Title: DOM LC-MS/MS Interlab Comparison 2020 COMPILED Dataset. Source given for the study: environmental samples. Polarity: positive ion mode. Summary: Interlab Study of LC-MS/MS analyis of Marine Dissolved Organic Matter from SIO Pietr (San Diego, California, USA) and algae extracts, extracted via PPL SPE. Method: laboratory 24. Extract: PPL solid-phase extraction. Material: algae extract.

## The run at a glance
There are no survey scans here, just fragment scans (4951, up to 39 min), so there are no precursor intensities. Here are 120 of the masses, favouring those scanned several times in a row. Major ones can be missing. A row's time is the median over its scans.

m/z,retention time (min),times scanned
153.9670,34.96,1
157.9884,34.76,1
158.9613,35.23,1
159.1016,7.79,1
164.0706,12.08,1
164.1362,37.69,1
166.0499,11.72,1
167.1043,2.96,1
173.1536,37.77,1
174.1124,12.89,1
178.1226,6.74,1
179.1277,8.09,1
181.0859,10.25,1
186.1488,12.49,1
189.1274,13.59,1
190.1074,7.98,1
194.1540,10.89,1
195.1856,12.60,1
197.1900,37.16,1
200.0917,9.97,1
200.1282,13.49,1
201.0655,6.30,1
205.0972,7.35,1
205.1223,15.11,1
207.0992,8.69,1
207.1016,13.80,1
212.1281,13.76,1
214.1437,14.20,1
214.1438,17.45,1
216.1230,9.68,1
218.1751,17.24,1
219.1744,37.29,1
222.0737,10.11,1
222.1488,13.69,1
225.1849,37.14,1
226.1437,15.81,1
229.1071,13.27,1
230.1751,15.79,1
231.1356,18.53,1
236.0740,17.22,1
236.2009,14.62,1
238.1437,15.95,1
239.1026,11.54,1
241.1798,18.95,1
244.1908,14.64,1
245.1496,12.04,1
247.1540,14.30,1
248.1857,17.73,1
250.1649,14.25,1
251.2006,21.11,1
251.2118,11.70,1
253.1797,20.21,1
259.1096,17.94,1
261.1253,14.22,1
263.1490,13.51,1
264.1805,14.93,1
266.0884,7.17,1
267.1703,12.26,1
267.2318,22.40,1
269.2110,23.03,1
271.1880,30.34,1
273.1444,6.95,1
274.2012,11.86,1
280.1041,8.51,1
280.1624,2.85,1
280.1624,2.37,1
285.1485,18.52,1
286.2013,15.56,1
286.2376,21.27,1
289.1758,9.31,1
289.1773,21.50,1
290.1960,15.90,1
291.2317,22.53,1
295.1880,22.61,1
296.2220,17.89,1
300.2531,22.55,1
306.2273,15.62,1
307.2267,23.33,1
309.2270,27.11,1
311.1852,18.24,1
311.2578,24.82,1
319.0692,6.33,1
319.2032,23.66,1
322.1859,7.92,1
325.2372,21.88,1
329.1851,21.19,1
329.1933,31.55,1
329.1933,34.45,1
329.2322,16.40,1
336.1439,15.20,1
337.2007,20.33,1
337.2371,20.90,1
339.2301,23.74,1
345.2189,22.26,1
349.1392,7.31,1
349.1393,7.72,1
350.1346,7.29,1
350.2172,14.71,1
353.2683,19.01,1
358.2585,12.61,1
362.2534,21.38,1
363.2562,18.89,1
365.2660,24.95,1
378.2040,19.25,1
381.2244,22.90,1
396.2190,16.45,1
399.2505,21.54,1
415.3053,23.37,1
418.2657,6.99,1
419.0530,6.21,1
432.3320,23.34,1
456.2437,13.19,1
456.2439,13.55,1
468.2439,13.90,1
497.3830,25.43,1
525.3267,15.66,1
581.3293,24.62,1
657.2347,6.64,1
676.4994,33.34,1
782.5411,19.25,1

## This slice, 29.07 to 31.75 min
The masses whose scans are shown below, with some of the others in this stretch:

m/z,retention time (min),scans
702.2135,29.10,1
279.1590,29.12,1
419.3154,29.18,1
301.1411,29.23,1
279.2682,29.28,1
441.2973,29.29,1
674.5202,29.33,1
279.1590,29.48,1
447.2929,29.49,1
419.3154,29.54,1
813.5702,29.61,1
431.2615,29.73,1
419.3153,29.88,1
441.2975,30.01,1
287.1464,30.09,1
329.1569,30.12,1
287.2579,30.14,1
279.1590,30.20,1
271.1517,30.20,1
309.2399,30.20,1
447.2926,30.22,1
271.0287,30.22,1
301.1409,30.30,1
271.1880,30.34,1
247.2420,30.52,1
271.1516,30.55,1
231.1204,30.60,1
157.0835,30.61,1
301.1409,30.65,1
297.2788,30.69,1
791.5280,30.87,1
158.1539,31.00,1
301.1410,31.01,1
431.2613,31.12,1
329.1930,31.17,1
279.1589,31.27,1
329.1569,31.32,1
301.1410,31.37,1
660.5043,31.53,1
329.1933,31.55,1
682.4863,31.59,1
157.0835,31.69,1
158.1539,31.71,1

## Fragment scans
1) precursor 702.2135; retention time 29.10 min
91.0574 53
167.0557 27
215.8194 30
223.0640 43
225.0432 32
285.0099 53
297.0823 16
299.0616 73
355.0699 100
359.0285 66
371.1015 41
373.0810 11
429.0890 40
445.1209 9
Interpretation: Reads as siloxane background ion. (p = 0.95)

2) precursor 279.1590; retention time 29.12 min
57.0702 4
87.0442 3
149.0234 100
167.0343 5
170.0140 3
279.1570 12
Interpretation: Tentatively MEHP, CCCCC(CC)COC(=O)c1ccccc1C(=O)O or a related isomer (C16H22O4, [M+H]+). (p = 0.65). Likely class: Benzene and substituted derivatives.
Annotated peaks: m/z 279.1570 C16H23O4+ (precursor) | m/z 167.0343 C8H7O4+ | m/z 149.0234 C8H5O3+
Chance of each structure for C16H22O4 [M+H]+: MEHP, CCCCC(CC)COC(=O)c1ccccc1C(=O)O: 0.32 | Octyl hydrogen phthalate, CCCCCCCCOC(=O)c1ccccc1C(=O)O: 0.04 | not listed: 0.64

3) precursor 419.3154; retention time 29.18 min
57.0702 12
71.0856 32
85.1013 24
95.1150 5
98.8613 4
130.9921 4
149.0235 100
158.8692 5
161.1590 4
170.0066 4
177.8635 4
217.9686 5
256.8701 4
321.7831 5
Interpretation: Candidate ion formulas, none certain: C26H43O4+ 0.85. The first would be C26H42O4 as [M+H]+. Under C26H43O4+: fragments: 149.0235 C8H5O3+, 85.1013 C6H13+, 71.0856 C5H11+, 57.0702 C4H9+. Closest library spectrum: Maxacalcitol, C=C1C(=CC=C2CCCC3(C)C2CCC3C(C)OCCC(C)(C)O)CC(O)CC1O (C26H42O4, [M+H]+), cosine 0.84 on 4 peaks; too weak to name it.

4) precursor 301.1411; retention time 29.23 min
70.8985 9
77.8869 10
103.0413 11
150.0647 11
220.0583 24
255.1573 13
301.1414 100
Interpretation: The ion is C16H22NaO4+. This ion alone may not settle the call.

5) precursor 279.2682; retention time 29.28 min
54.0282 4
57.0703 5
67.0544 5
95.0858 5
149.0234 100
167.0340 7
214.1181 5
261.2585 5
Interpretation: Small ions: 95.0858 C7H11+, 67.0544 C5H7+, 57.0703 C4H9+.

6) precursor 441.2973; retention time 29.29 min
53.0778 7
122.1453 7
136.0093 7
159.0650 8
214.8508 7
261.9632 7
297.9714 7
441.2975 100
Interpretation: The ion is C26H42NaO4+. This ion alone may not settle the call.

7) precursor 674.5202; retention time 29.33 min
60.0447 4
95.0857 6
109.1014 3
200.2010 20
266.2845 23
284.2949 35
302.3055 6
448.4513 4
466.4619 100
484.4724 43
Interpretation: Ion C37H72NO9+, likely [M+H]+ of C37H71NO9; structure open. (p = 0.96). Likely class: Sphingolipids.
Annotated peaks: m/z 484.4724 C30H62NO3+ | m/z 466.4619 C30H60NO2+ | m/z 448.4513 C30H58NO+ | m/z 302.3055 C18H40NO2+ | m/z 284.2949 C18H38NO+ | m/z 266.2845 C18H36N+ | m/z 200.2010 C12H26NO+ | m/z 95.0857 C7H11+

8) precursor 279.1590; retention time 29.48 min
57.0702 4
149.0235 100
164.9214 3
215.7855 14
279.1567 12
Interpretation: Tentatively Diisobutyl phthalate, CC(C)COC(=O)c1ccccc1C(=O)OCC(C)C or a related isomer (C16H22O4, [M+H]+). (p = 0.53). Likely class: Benzene and substituted derivatives.
Annotated peaks: m/z 279.1567 C16H23O4+ (precursor) | m/z 149.0235 C8H5O3+

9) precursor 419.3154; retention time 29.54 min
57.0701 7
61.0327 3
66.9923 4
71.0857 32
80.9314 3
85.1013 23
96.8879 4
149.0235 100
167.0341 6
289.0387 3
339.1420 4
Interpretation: Candidate ion formulas, none certain: C26H43O4+ 0.89. Under C26H43O4+: assigned ions: 167.0341 C8H7O4+, 149.0235 C8H5O3+, 85.1013 C6H13+, 71.0857 C5H11+, 57.0701 C4H9+. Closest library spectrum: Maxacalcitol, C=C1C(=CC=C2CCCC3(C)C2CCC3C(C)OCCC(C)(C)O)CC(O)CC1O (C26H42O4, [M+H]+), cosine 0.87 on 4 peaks; too weak to name it.

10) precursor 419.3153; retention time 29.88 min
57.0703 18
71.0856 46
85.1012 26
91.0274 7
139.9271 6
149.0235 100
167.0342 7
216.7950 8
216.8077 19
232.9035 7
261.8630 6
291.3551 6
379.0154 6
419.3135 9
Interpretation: Candidate ion formulas, none certain: C26H43O4+ 0.77. The first would be C26H42O4 as [M+H]+. Under C26H43O4+: fragment formulas: 167.0342 C8H7O4+, 149.0235 C8H5O3+, 85.1012 C6H13+, 71.0856 C5H11+, 57.0703 C4H9+. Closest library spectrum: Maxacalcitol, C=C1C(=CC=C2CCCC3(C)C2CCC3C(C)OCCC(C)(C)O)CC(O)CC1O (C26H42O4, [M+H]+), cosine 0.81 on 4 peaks; too weak to name it.

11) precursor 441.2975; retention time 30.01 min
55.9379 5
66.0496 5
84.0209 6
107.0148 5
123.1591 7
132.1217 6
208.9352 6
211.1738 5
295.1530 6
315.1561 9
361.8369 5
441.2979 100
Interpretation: The ion is C26H42NaO4+. This ion alone may not settle the call.

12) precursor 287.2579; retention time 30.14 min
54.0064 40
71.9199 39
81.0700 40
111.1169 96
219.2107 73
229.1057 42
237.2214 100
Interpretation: Ion C17H35O3+, likely [M+H]+ of C17H34O3; structure open. (p = 0.87). Likely class: Fatty Acyls.
Annotated peaks: m/z 237.2214 C16H29O+ | m/z 219.2107 C16H27+ | m/z 111.1169 C8H15+ | m/z 81.0700 C6H9+

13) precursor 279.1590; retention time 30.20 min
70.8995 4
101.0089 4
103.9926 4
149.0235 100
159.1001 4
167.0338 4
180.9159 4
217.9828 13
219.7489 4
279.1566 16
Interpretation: Ion C16H23O4+, likely [M+H]+ of C16H22O4; structure open. (p = 0.98). Likely class: Benzene and substituted derivatives.
Annotated peaks: m/z 279.1566 C16H23O4+ (precursor) | m/z 167.0338 C8H7O4+ | m/z 149.0235 C8H5O3+

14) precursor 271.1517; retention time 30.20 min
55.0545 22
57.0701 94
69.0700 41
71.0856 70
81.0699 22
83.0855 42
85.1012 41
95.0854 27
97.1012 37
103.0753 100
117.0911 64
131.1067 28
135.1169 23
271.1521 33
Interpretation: Small ions: 135.1169 C10H15+, 131.1067 C7H15O2+, 117.0911 C6H13O2+, 103.0753 C5H11O2+, 97.1012 C7H13+, 95.0854 C7H11+, 85.1012 C6H13+, 83.0855 C6H11+, 81.0699 C6H9+, 71.0856 C5H11+, 69.0700 C5H9+, 57.0701 C4H9+, 55.0545 C4H7+. Candidate ion formulas, none certain: C12H24NaO5+ 0.13.

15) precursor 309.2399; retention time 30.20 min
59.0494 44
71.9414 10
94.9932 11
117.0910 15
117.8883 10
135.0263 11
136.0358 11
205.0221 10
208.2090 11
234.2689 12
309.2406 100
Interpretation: The ion is C17H34NaO3+. This ion alone may not settle the call.

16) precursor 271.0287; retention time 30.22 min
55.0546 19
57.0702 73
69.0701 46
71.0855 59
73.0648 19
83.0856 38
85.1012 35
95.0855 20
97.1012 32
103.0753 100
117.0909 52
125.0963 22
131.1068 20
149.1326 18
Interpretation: Small ions: 69.0701 C5H9+, 57.0702 C4H9+, 55.0546 C4H7+.

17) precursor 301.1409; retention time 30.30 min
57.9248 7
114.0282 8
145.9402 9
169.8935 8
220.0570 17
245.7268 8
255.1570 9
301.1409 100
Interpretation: The ion is C16H22NaO4+. This ion alone may not settle the call.

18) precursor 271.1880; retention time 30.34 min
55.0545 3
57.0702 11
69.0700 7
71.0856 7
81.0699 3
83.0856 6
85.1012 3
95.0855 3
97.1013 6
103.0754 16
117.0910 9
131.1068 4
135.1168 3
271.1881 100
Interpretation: Small ions: 131.1068 C7H15O2+, 117.0910 C6H13O2+, 103.0754 C5H11O2+, 85.1012 C6H13+, 71.0856 C5H11+, 69.0700 C5H9+, 57.0702 C4H9+, 55.0545 C4H7+. Candidate ion formulas, none certain: C13H28NaO4+ 0.14.

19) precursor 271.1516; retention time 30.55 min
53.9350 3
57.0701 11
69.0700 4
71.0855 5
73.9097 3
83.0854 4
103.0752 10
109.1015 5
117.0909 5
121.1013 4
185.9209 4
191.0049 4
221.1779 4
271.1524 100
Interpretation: Best ion formula, uncertain: C10H19N6O3+. This spectrum alone may not be enough to confirm it. (p = 0.66).
Annotated peaks: m/z 271.1524 C10H19N6O3+ (precursor) | m/z 117.0909 C6H13O2+ | m/z 103.0752 C5H11O2+ | m/z 83.0854 C6H11+ | m/z 71.0855 C5H11+ | m/z 69.0700 C5H9+ | m/z 57.0701 C4H9+

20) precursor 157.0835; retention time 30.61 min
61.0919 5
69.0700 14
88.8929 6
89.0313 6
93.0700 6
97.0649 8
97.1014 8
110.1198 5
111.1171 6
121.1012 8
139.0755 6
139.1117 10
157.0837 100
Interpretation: Best ion formula, uncertain: C6H14NaO3+. A better scan would help confirm this.

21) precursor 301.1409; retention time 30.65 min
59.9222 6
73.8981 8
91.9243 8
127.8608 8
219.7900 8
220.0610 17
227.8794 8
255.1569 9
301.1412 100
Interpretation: The ion is C16H22NaO4+. This ion alone may not settle the call.

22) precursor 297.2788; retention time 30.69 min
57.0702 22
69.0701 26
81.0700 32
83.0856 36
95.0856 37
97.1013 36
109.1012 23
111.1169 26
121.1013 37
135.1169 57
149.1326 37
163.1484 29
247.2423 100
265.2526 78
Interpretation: Ion C19H37O2+, likely [M+H]+ of C19H36O2; structure open. (p = 0.83). Likely class: Fatty Acyls.
Annotated peaks: m/z 265.2526 C18H33O+ loss of CH4O | m/z 247.2423 C18H31+ | m/z 163.1484 C12H19+ | m/z 149.1326 C11H17+ | m/z 135.1169 C10H15+ | m/z 111.1169 C8H15+ | m/z 109.1012 C8H13+ | m/z 97.1013 C7H13+ | m/z 95.0856 C7H11+ | m/z 83.0856 C6H11+ | m/z 81.0700 C6H9+ | m/z 69.0701 C5H9+ | m/z 57.0702 C4H9+

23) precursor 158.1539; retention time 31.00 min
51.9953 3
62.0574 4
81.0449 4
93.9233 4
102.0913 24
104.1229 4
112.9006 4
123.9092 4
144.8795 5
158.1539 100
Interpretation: Ion C9H20NO+, likely [M+H]+ of C9H19NO; structure open.

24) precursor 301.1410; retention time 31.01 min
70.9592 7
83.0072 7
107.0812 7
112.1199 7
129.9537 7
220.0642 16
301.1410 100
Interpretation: The ion is C16H22NaO4+. This ion alone may not settle the call.

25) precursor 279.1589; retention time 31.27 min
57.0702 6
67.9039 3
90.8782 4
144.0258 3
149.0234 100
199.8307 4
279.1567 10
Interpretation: Tentatively Dibutyl phthalate, CCCCOC(=O)c1ccccc1C(=O)OCCCC or a related isomer (C16H22O4, [M+H]+). (p = 0.52). Likely class: Benzene and substituted derivatives.
Annotated peaks: m/z 279.1567 C16H23O4+ (precursor) | m/z 149.0234 C8H5O3+ | m/z 57.0702 C4H9+

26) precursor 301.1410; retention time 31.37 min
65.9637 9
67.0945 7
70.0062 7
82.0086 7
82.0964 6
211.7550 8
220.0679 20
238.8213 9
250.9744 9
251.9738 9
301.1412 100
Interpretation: The ion is C16H22NaO4+. This ion alone may not settle the call.

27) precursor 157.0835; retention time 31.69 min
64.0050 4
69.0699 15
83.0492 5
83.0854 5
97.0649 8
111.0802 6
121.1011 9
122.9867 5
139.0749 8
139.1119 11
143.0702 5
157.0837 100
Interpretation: Best ion formula, uncertain: C6H14NaO3+. This spectrum alone may not be enough to confirm it.

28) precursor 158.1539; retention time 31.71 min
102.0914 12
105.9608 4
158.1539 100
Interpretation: Ion C9H20NO+, likely [M+H]+ of C9H19NO; structure open. A better scan would help confirm this. (p = 0.85).
Annotated peaks: m/z 158.1539 C9H20NO+ (precursor) | m/z 102.0914 C5H12NO+ loss of C4H8

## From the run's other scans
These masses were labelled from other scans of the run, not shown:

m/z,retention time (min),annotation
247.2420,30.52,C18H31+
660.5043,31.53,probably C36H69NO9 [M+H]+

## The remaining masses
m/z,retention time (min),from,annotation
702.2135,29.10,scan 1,probably a siloxane background ion
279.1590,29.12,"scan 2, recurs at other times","tentatively MEHP or an isomer, C16H22O4 [M+H]+, usually a lab contaminant (perhaps background, or a peak's tail)"
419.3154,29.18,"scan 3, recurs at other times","not assigned (perhaps background, or a peak's tail)"
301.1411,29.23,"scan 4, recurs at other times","probably C16H22NaO4+ (perhaps background, or a peak's tail)"
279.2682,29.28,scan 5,not assigned
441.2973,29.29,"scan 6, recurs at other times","probably C26H42NaO4+ (perhaps background, or a peak's tail)"
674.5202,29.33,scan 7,probably C37H71NO9 [M+H]+
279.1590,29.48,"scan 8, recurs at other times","tentatively Diisobutyl phthalate or an isomer, C16H22O4 [M+H]+, usually a lab contaminant (perhaps background, or a peak's tail)"
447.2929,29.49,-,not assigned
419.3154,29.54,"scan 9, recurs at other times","not assigned (perhaps background, or a peak's tail)"
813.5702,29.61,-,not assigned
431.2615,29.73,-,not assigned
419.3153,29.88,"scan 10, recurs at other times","not assigned (perhaps background, or a peak's tail)"
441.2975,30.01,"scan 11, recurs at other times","probably C26H42NaO4+ (perhaps background, or a peak's tail)"
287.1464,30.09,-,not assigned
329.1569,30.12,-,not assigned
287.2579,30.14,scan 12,probably C17H34O3 [M+H]+
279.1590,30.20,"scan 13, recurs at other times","probably C16H22O4 [M+H]+ (perhaps background, or a peak's tail)"
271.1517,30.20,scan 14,not assigned
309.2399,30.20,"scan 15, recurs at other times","probably C17H34NaO3+ (perhaps background, or a peak's tail)"
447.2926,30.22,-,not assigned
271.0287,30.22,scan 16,not assigned
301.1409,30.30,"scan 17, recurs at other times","probably C16H22NaO4+ (perhaps background, or a peak's tail)"
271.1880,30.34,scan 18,not assigned
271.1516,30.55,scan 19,tentatively C10H19N6O3+
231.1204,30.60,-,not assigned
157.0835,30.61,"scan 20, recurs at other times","tentatively C6H14NaO3+ (perhaps background, or a peak's tail)"
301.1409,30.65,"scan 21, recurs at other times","probably C16H22NaO4+ (perhaps background, or a peak's tail)"
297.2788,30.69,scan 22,probably C19H36O2 [M+H]+
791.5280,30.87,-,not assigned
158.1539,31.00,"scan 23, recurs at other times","probably C9H19NO [M+H]+ (perhaps background, or a peak's tail)"
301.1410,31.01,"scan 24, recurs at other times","probably C16H22NaO4+ (perhaps background, or a peak's tail)"
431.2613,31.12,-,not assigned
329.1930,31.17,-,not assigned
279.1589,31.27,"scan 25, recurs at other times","tentatively Dibutyl phthalate or an isomer, C16H22O4 [M+H]+, usually a lab contaminant (perhaps background, or a peak's tail)"
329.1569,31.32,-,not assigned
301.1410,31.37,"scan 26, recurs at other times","probably C16H22NaO4+ (perhaps background, or a peak's tail)"
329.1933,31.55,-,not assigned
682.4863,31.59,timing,probably [M+Na]+ of the molecule that gives 660.5043 (C36H69NO9)
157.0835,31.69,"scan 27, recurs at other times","tentatively C6H14NaO3+ (perhaps background, or a peak's tail)"
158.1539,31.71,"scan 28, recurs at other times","probably C9H19NO [M+H]+ (perhaps background, or a peak's tail)"

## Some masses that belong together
- At 31.53 min, 2 masses probably come from one molecule, C36H69NO9: 660.5043 [M+H]+ and 682.4863 [M+Na]+.